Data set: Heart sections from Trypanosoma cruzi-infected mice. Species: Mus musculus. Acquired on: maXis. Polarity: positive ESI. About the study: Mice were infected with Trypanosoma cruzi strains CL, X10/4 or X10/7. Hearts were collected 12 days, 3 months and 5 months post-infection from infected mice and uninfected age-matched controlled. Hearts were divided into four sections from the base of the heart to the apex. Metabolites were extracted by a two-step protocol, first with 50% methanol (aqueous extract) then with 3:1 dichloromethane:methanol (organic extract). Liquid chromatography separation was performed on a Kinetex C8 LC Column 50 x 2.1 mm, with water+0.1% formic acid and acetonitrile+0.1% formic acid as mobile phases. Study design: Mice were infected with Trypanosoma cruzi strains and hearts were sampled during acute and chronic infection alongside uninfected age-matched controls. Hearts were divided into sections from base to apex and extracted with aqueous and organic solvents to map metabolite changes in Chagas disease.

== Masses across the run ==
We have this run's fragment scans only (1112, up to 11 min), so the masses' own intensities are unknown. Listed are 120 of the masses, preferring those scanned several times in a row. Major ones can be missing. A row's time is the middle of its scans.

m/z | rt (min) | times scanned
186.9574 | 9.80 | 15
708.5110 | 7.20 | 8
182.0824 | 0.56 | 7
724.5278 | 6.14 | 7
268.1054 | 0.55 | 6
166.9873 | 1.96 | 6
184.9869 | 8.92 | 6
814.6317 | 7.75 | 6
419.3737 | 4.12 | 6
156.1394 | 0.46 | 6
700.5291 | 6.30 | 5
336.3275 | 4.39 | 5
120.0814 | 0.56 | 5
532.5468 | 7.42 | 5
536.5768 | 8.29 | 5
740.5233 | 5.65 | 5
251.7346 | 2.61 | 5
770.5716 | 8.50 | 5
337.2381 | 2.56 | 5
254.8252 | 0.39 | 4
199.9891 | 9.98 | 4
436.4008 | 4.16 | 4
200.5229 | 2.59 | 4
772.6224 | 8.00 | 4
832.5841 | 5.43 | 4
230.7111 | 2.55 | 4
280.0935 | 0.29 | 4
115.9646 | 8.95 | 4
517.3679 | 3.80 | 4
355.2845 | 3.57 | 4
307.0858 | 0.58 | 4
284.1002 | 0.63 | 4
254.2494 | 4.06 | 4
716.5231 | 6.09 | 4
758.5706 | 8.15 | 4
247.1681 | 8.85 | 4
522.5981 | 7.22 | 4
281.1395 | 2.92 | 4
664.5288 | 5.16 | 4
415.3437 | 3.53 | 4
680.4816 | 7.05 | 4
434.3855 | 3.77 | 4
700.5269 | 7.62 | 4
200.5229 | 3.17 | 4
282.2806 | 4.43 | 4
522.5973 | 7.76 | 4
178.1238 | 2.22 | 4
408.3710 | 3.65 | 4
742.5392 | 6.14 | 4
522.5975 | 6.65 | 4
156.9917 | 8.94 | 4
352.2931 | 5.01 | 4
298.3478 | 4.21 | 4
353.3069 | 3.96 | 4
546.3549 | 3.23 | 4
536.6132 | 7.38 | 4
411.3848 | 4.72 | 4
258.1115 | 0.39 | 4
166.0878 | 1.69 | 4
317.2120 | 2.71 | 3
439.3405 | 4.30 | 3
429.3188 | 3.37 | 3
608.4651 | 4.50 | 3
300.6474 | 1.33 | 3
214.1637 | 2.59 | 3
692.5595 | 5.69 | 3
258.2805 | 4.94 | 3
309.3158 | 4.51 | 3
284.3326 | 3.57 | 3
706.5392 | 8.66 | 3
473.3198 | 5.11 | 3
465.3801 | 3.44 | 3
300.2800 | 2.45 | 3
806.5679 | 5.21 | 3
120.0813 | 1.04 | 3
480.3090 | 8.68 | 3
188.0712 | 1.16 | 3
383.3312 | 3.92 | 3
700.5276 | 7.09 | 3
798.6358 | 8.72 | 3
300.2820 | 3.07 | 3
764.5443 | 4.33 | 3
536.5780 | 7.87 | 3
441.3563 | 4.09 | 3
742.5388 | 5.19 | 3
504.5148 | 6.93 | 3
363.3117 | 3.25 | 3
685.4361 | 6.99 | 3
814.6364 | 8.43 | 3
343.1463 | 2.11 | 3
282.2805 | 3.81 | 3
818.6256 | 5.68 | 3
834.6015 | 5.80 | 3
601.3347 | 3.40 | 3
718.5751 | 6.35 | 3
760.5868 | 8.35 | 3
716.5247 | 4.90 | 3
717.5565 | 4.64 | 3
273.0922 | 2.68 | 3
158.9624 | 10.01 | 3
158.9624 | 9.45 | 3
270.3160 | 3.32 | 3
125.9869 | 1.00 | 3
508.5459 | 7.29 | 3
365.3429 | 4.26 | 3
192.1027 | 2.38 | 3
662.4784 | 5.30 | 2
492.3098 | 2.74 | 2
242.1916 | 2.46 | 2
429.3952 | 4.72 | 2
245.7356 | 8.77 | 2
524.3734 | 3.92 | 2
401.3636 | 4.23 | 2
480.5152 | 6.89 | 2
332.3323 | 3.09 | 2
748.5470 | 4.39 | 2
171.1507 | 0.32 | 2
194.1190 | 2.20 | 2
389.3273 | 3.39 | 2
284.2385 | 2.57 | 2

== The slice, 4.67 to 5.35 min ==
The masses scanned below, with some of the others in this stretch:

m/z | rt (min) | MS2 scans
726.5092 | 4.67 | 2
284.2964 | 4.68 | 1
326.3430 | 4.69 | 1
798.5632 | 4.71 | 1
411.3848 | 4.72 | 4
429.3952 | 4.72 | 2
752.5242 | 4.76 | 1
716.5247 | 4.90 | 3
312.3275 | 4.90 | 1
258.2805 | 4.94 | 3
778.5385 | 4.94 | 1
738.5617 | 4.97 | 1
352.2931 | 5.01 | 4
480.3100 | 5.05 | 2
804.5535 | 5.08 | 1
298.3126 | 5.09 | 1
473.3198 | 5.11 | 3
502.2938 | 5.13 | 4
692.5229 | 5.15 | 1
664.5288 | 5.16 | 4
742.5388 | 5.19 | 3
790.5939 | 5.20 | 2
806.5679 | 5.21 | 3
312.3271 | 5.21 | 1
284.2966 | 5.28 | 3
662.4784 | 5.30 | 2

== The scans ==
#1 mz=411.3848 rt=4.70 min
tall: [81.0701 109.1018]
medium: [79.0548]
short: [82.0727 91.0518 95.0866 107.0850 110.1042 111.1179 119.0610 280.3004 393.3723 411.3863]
Ion formula probably C26H51O3+.
Annotated peaks:
- 79.0548 = C6H7+
- 81.0701 = C6H9+
- 95.0866 = C7H11+
- 107.0850 = C8H11+
- 109.1018 = C8H13+
- 111.1179 = C8H15+
- 393.3723 = C26H49O2+ (H2O lost)
- 411.3863 = C26H51O3+ (precursor)

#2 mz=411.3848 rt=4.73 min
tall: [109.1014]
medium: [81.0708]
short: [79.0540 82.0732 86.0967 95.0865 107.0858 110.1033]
Ion formula probably C26H51O3+.
Annotated peaks:
- 79.0540 = C6H7+
- 81.0708 = C6H9+
- 95.0865 = C7H11+
- 107.0858 = C8H11+
- 109.1014 = C8H13+

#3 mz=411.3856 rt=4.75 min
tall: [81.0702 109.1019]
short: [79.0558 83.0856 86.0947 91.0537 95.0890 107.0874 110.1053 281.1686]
Ion formula probably C26H51O3+. A better scan would help confirm this.
Annotated peaks:
- 79.0558 = C6H7+
- 81.0702 = C6H9+
- 83.0856 = C6H11+
- 91.0537 = C7H7+
- 107.0874 = C8H11+
- 109.1019 = C8H13+

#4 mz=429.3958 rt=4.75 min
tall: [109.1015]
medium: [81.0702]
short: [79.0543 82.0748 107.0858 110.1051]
Ion formula probably C26H53O4+. A better scan would help confirm this.
Annotated peaks:
- 79.0543 = C6H7+
- 81.0702 = C6H9+
- 107.0858 = C8H11+
- 109.1015 = C8H13+

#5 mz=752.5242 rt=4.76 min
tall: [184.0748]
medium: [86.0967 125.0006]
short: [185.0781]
Level 3: PC 34:5 | C42H74NO8P | [M+H]+.
Annotated peaks:
- 86.0967 = C5H12N+

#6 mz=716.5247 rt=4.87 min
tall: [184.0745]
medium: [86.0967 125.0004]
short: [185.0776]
The ion is C39H75NO8P+. Likely class: Glycerophospholipids. A better scan would help confirm this.
Annotated peaks:
- 86.0967 = C5H12N+

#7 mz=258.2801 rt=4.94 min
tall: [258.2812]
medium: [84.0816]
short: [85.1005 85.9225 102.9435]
Ion formula probably C16H36NO+.
Annotated peaks:
- 84.0816 = C5H10N+
- 85.1005 = C6H13+
- 258.2812 = C16H36NO+ (precursor)

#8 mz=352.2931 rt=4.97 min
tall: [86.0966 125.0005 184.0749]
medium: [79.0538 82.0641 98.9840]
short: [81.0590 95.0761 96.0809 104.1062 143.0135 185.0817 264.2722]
By mass alone: 104.1062 C5H14NO+, 86.0966 C5H12N+.

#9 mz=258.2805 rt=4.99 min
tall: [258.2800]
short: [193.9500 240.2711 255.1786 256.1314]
Ion formula probably C16H36NO+.

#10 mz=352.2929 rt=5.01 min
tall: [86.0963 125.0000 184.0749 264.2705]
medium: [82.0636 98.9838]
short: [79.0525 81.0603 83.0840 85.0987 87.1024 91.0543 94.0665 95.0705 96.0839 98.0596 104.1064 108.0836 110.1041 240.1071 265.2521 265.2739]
By mass alone: 104.1064 C5H14NO+, 86.0963 C5H12N+.

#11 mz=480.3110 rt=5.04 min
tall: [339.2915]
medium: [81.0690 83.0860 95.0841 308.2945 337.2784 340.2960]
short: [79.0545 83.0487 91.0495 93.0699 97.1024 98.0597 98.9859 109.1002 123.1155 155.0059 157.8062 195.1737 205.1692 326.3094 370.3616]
[M+H]+ of LPE 18:1, C23H46NO7P (rule-based lipid annotation).
Annotated peaks:
- 79.0545 = C6H7+
- 81.0690 = C6H9+
- 83.0487 = C5H7O+
- 83.0860 = C6H11+
- 93.0699 = C7H9+
- 97.1024 = C7H13+
- 98.0597 = C5H8NO+
- 98.9859 = H4O4P+
- 109.1002 = C8H13+
- 195.1737 = C13H23O+
- 308.2945 = C20H38NO+
- 326.3094 = C20H40NO2+
- 339.2915 = C21H39O3+

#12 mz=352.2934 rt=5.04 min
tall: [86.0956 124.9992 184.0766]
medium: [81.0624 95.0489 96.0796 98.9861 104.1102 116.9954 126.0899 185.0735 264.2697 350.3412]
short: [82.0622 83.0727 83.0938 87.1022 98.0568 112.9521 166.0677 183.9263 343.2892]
By mass alone: 86.0956 C5H12N+. Commonly read as 86.0956 (leucine or isoleucine immonium), though other structures fit.

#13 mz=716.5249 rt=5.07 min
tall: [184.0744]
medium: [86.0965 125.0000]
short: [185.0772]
The ion is best explained as C39H75NO8P+.
Annotated peaks:
- 86.0965 = C5H12N+

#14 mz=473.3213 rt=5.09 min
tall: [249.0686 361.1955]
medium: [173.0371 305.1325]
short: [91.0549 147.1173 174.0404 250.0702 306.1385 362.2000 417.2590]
Likely formula C29H45O3P ([M+H]+, ion C29H46O3P+). Likely class: Benzene and substituted derivatives.
Candidates for C29H45O3P [M+H]+, with the chance of each:
- CC(C)(C)c1ccc(OP(C)(=O)Oc2ccc(C(C)(C)C)cc2C(C)(C)C)c(C(C)(C)C)c1 0.25
- bis(2,4-ditert-butylphenyl) methyl phosphite, COP(Oc1ccc(C(C)(C)C)cc1C(C)(C)C)Oc1ccc(C(C)(C)C)cc1C(C)(C)C 0.14
- Cc1cc(C(C)(C)C)c(OP(O)Oc2ccc(C(C)(C)C)cc2C(C)(C)C)c(C(C)(C)C)c1 0.11
- not listed 0.50
Annotated peaks:
- 91.0549 = C7H7+
- 147.1173 = C11H15+
- 173.0371 = C7H10O3P+
- 305.1325 = C17H22O3P+
- 361.1955 = C21H30O3P+
- 417.2590 = C25H38O3P+ (C4H8 lost)

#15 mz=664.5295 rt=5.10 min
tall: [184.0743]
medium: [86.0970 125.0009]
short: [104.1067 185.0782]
Lipid: PC O-28:0 (C36H74NO7P, [M+H]+).
Annotated peaks:
- 86.0970 = C5H12N+
- 104.1067 = C5H14NO+

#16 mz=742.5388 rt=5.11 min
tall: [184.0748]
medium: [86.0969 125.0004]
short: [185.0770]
The ion is C41H77NO8P+. Likely class: Glycerophospholipids.
Annotated peaks:
- 86.0969 = C5H12N+

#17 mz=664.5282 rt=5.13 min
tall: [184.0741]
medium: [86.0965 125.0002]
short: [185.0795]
Lipid: PC O-28:0 (C36H74NO7P, [M+H]+). Sum composition; the individual chains are not resolved.
Annotated peaks:
- 86.0965 = C5H12N+

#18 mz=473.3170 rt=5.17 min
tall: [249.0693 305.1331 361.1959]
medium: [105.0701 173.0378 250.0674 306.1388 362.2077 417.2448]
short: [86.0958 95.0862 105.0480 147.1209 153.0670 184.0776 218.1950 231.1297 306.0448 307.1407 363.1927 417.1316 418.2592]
Likely formula C29H45O3P ([M+H]+, ion C29H46O3P+). A better scan would help confirm this.
Candidates for C29H45O3P [M+H]+, with the chance of each:
- CC(C)(C)c1ccc(OP(C)(=O)Oc2ccc(C(C)(C)C)cc2C(C)(C)C)c(C(C)(C)C)c1 0.22
- bis(2,4-ditert-butylphenyl) methyl phosphite, COP(Oc1ccc(C(C)(C)C)cc1C(C)(C)C)Oc1ccc(C(C)(C)C)cc1C(C)(C)C 0.12
- Cc1cc(C(C)(C)C)c(OP(O)Oc2ccc(C(C)(C)C)cc2C(C)(C)C)c(C(C)(C)C)c1 0.10
- not listed 0.56
Annotated peaks:
- 95.0862 = C7H11+
- 105.0701 = C8H9+
- 153.0670 = C5H14O3P+
- 305.1331 = C17H22O3P+
- 361.1959 = C21H30O3P+

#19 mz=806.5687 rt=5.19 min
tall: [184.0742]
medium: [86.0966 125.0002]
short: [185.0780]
phosphatidylcholine; PC 38:6; C46H80NO8P; [M+H]+.
Annotated peaks:
- 86.0966 = C5H12N+

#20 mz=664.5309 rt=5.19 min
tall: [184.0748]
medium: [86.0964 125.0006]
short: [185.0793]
Lipid: PC O-28:0 (C36H74NO7P, [M+H]+).
Annotated peaks:
- 86.0964 = C5H12N+

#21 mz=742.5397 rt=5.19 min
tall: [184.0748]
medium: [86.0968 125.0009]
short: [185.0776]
The ion is C41H77NO8P+. Likely class: Glycerophospholipids.
Annotated peaks:
- 86.0968 = C5H12N+

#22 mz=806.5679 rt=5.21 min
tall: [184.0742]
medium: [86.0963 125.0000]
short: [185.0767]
Fragments are those of a phosphatidylcholine. Mass fits PC 38:6, C46H80NO8P, as [M+H]+.
Annotated peaks:
- 86.0963 = C5H12N+

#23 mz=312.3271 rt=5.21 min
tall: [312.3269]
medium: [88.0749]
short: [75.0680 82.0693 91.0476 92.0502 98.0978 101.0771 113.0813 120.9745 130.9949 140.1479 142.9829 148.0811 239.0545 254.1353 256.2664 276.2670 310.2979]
Ion formula probably C20H42NO+. A better scan would help confirm this.

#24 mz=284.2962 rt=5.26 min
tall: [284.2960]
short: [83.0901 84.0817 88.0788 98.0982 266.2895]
Likely formula C18H37NO ([M+H]+, ion C18H38NO+).

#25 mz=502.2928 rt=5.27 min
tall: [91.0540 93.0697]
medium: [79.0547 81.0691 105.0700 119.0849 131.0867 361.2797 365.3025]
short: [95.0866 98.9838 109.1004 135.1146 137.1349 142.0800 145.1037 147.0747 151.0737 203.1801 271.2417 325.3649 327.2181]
This mass peaks at the same time as that of scan 11, and the two masses fit one molecule, C23H46NO7P, as [M+H]+ there and [M+Na]+ here. From this scan alone: Ion formula probably C25H45NO7P+.
Annotated peaks:
- 79.0547 = C6H7+
- 81.0691 = C6H9+
- 91.0540 = C7H7+
- 93.0697 = C7H9+
- 95.0866 = C7H11+
- 98.9838 = H4O4P+
- 105.0700 = C8H9+
- 109.1004 = C8H13+
- 119.0849 = C9H11+
- 131.0867 = C10H11+
- 203.1801 = C15H23+
- 271.2417 = C20H31+
- 365.3025 = C23H41O3+

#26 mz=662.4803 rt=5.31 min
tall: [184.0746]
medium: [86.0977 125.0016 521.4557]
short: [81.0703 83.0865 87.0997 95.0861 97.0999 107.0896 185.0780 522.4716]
The ion is C35H69NO8P+. Likely class: Glycerophospholipids. A better scan would help confirm this.
Annotated peaks:
- 81.0703 = C6H9+
- 83.0865 = C6H11+
- 86.0977 = C5H12N+
- 95.0861 = C7H11+
- 97.0999 = C7H13+
- 521.4557 = C33H61O4+
- 522.4716 = C29H65NO4P+

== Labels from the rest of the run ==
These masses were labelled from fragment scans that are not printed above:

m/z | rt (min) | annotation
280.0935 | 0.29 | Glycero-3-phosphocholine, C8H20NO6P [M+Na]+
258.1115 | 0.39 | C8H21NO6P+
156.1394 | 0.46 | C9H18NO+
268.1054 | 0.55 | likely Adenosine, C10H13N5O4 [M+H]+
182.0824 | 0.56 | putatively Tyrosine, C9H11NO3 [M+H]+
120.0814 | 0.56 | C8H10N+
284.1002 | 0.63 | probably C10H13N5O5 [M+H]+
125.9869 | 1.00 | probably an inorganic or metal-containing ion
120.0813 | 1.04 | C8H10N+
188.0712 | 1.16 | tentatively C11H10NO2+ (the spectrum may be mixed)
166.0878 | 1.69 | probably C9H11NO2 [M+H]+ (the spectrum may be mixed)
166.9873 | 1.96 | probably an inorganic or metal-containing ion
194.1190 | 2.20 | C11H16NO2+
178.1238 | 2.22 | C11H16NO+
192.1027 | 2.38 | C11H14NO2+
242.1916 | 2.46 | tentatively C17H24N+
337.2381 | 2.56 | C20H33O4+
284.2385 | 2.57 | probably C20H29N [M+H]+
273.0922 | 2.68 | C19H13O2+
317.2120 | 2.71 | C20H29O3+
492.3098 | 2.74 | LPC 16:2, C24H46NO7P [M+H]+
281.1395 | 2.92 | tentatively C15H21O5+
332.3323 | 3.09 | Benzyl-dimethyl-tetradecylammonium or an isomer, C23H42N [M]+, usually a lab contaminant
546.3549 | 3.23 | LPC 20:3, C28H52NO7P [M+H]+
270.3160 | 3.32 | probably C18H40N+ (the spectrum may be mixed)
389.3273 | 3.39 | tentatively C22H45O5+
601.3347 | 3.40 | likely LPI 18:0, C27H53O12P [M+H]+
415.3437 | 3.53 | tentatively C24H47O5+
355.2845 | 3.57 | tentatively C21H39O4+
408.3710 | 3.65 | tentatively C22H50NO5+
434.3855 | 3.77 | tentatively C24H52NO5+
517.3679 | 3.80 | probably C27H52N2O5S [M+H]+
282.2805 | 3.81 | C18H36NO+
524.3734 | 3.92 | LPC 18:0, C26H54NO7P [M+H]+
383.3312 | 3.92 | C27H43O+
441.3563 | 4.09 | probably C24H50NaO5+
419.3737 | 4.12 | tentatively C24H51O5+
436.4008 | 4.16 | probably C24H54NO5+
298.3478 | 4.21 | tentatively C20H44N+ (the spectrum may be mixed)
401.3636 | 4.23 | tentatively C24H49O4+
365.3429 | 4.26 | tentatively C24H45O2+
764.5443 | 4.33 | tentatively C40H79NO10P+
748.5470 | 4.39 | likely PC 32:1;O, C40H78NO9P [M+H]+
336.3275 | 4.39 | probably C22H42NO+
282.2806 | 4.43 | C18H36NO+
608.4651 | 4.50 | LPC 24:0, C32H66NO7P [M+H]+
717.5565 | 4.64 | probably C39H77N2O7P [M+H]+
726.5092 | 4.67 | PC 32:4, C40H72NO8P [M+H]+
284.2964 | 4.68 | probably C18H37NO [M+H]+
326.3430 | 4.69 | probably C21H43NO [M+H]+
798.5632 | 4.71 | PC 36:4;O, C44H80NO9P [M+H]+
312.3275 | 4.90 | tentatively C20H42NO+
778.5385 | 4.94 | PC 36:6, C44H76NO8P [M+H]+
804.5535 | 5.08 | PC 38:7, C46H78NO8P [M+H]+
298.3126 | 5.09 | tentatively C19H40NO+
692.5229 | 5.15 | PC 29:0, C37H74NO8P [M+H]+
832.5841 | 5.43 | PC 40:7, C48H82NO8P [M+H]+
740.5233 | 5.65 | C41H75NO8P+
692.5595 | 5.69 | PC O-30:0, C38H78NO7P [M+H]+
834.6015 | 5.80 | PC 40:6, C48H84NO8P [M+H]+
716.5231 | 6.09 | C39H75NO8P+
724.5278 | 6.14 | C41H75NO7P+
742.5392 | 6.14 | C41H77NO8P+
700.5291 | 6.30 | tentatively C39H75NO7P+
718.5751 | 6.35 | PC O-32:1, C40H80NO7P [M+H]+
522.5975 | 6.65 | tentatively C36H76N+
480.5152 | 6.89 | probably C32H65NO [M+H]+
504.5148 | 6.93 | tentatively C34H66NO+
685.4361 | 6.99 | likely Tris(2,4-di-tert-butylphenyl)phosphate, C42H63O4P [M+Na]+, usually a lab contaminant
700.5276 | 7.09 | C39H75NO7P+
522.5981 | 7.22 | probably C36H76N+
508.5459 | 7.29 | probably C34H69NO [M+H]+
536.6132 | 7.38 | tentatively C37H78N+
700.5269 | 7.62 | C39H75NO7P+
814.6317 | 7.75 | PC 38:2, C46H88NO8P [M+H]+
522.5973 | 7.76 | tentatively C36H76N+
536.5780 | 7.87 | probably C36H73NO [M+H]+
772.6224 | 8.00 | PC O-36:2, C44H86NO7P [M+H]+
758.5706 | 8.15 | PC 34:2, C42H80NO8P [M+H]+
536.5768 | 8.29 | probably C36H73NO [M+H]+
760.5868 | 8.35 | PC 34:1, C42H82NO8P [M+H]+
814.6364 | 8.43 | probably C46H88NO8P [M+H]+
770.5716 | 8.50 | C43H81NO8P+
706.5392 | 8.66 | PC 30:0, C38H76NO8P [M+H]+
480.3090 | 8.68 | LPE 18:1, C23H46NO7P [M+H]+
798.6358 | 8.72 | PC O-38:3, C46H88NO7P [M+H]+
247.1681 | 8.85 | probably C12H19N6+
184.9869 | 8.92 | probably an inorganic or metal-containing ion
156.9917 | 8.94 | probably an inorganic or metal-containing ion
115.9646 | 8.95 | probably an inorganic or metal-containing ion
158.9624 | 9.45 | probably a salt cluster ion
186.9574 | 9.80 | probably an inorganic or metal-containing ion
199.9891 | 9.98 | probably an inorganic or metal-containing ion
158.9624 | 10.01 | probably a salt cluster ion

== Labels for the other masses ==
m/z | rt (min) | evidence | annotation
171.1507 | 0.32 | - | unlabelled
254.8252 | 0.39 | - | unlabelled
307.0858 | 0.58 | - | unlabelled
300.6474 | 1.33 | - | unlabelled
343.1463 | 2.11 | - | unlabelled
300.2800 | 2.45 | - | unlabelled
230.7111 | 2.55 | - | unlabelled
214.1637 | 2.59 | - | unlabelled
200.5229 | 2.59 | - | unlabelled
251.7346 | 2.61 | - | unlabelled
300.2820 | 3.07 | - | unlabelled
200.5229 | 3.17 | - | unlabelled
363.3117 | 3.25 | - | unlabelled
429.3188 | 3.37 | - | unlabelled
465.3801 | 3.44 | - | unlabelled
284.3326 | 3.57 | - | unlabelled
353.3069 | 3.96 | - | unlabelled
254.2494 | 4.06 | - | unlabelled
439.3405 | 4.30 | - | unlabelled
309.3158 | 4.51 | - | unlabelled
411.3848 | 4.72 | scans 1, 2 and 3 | tentatively C26H51O3+
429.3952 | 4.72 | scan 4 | tentatively C26H53O4+
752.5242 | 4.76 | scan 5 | PC 34:5, C42H74NO8P [M+H]+
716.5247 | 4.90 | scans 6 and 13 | probably C39H75NO8P+
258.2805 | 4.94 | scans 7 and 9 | tentatively C16H36NO+
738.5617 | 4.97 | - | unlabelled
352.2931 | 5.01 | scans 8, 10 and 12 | unlabelled
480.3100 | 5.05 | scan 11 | LPE 18:1, C23H46NO7P [M+H]+
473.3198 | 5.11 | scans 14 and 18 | probably C29H45O3P [M+H]+
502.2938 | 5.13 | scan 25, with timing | tentatively C25H45NO7P+, though it may just be [M+Na]+ of the molecule that gives 480.3100 (LPE 18:1)
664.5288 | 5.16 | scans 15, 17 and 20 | PC O-28:0, C36H74NO7P [M+H]+
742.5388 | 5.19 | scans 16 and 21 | C41H77NO8P+
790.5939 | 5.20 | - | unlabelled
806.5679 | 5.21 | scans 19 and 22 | PC 38:6, C46H80NO8P [M+H]+
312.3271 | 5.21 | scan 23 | tentatively C20H42NO+
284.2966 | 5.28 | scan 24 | probably C18H37NO [M+H]+
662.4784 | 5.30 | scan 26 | probably C35H69NO8P+
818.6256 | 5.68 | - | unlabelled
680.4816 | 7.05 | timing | probably [M+NH4]+ of the molecule that gives 685.4361 (likely Tris(2,4-di-tert-butylphenyl)phosphate), usually a lab contaminant
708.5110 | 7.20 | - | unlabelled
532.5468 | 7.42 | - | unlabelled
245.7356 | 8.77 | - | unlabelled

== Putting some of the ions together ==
- At 6.99 min, 2 masses probably come from one molecule, likely Tris(2,4-di-tert-butylphenyl)phosphate (C42H63O4P), usually a lab contaminant: 685.4361 [M+Na]+ and 680.4816 [M+NH4]+.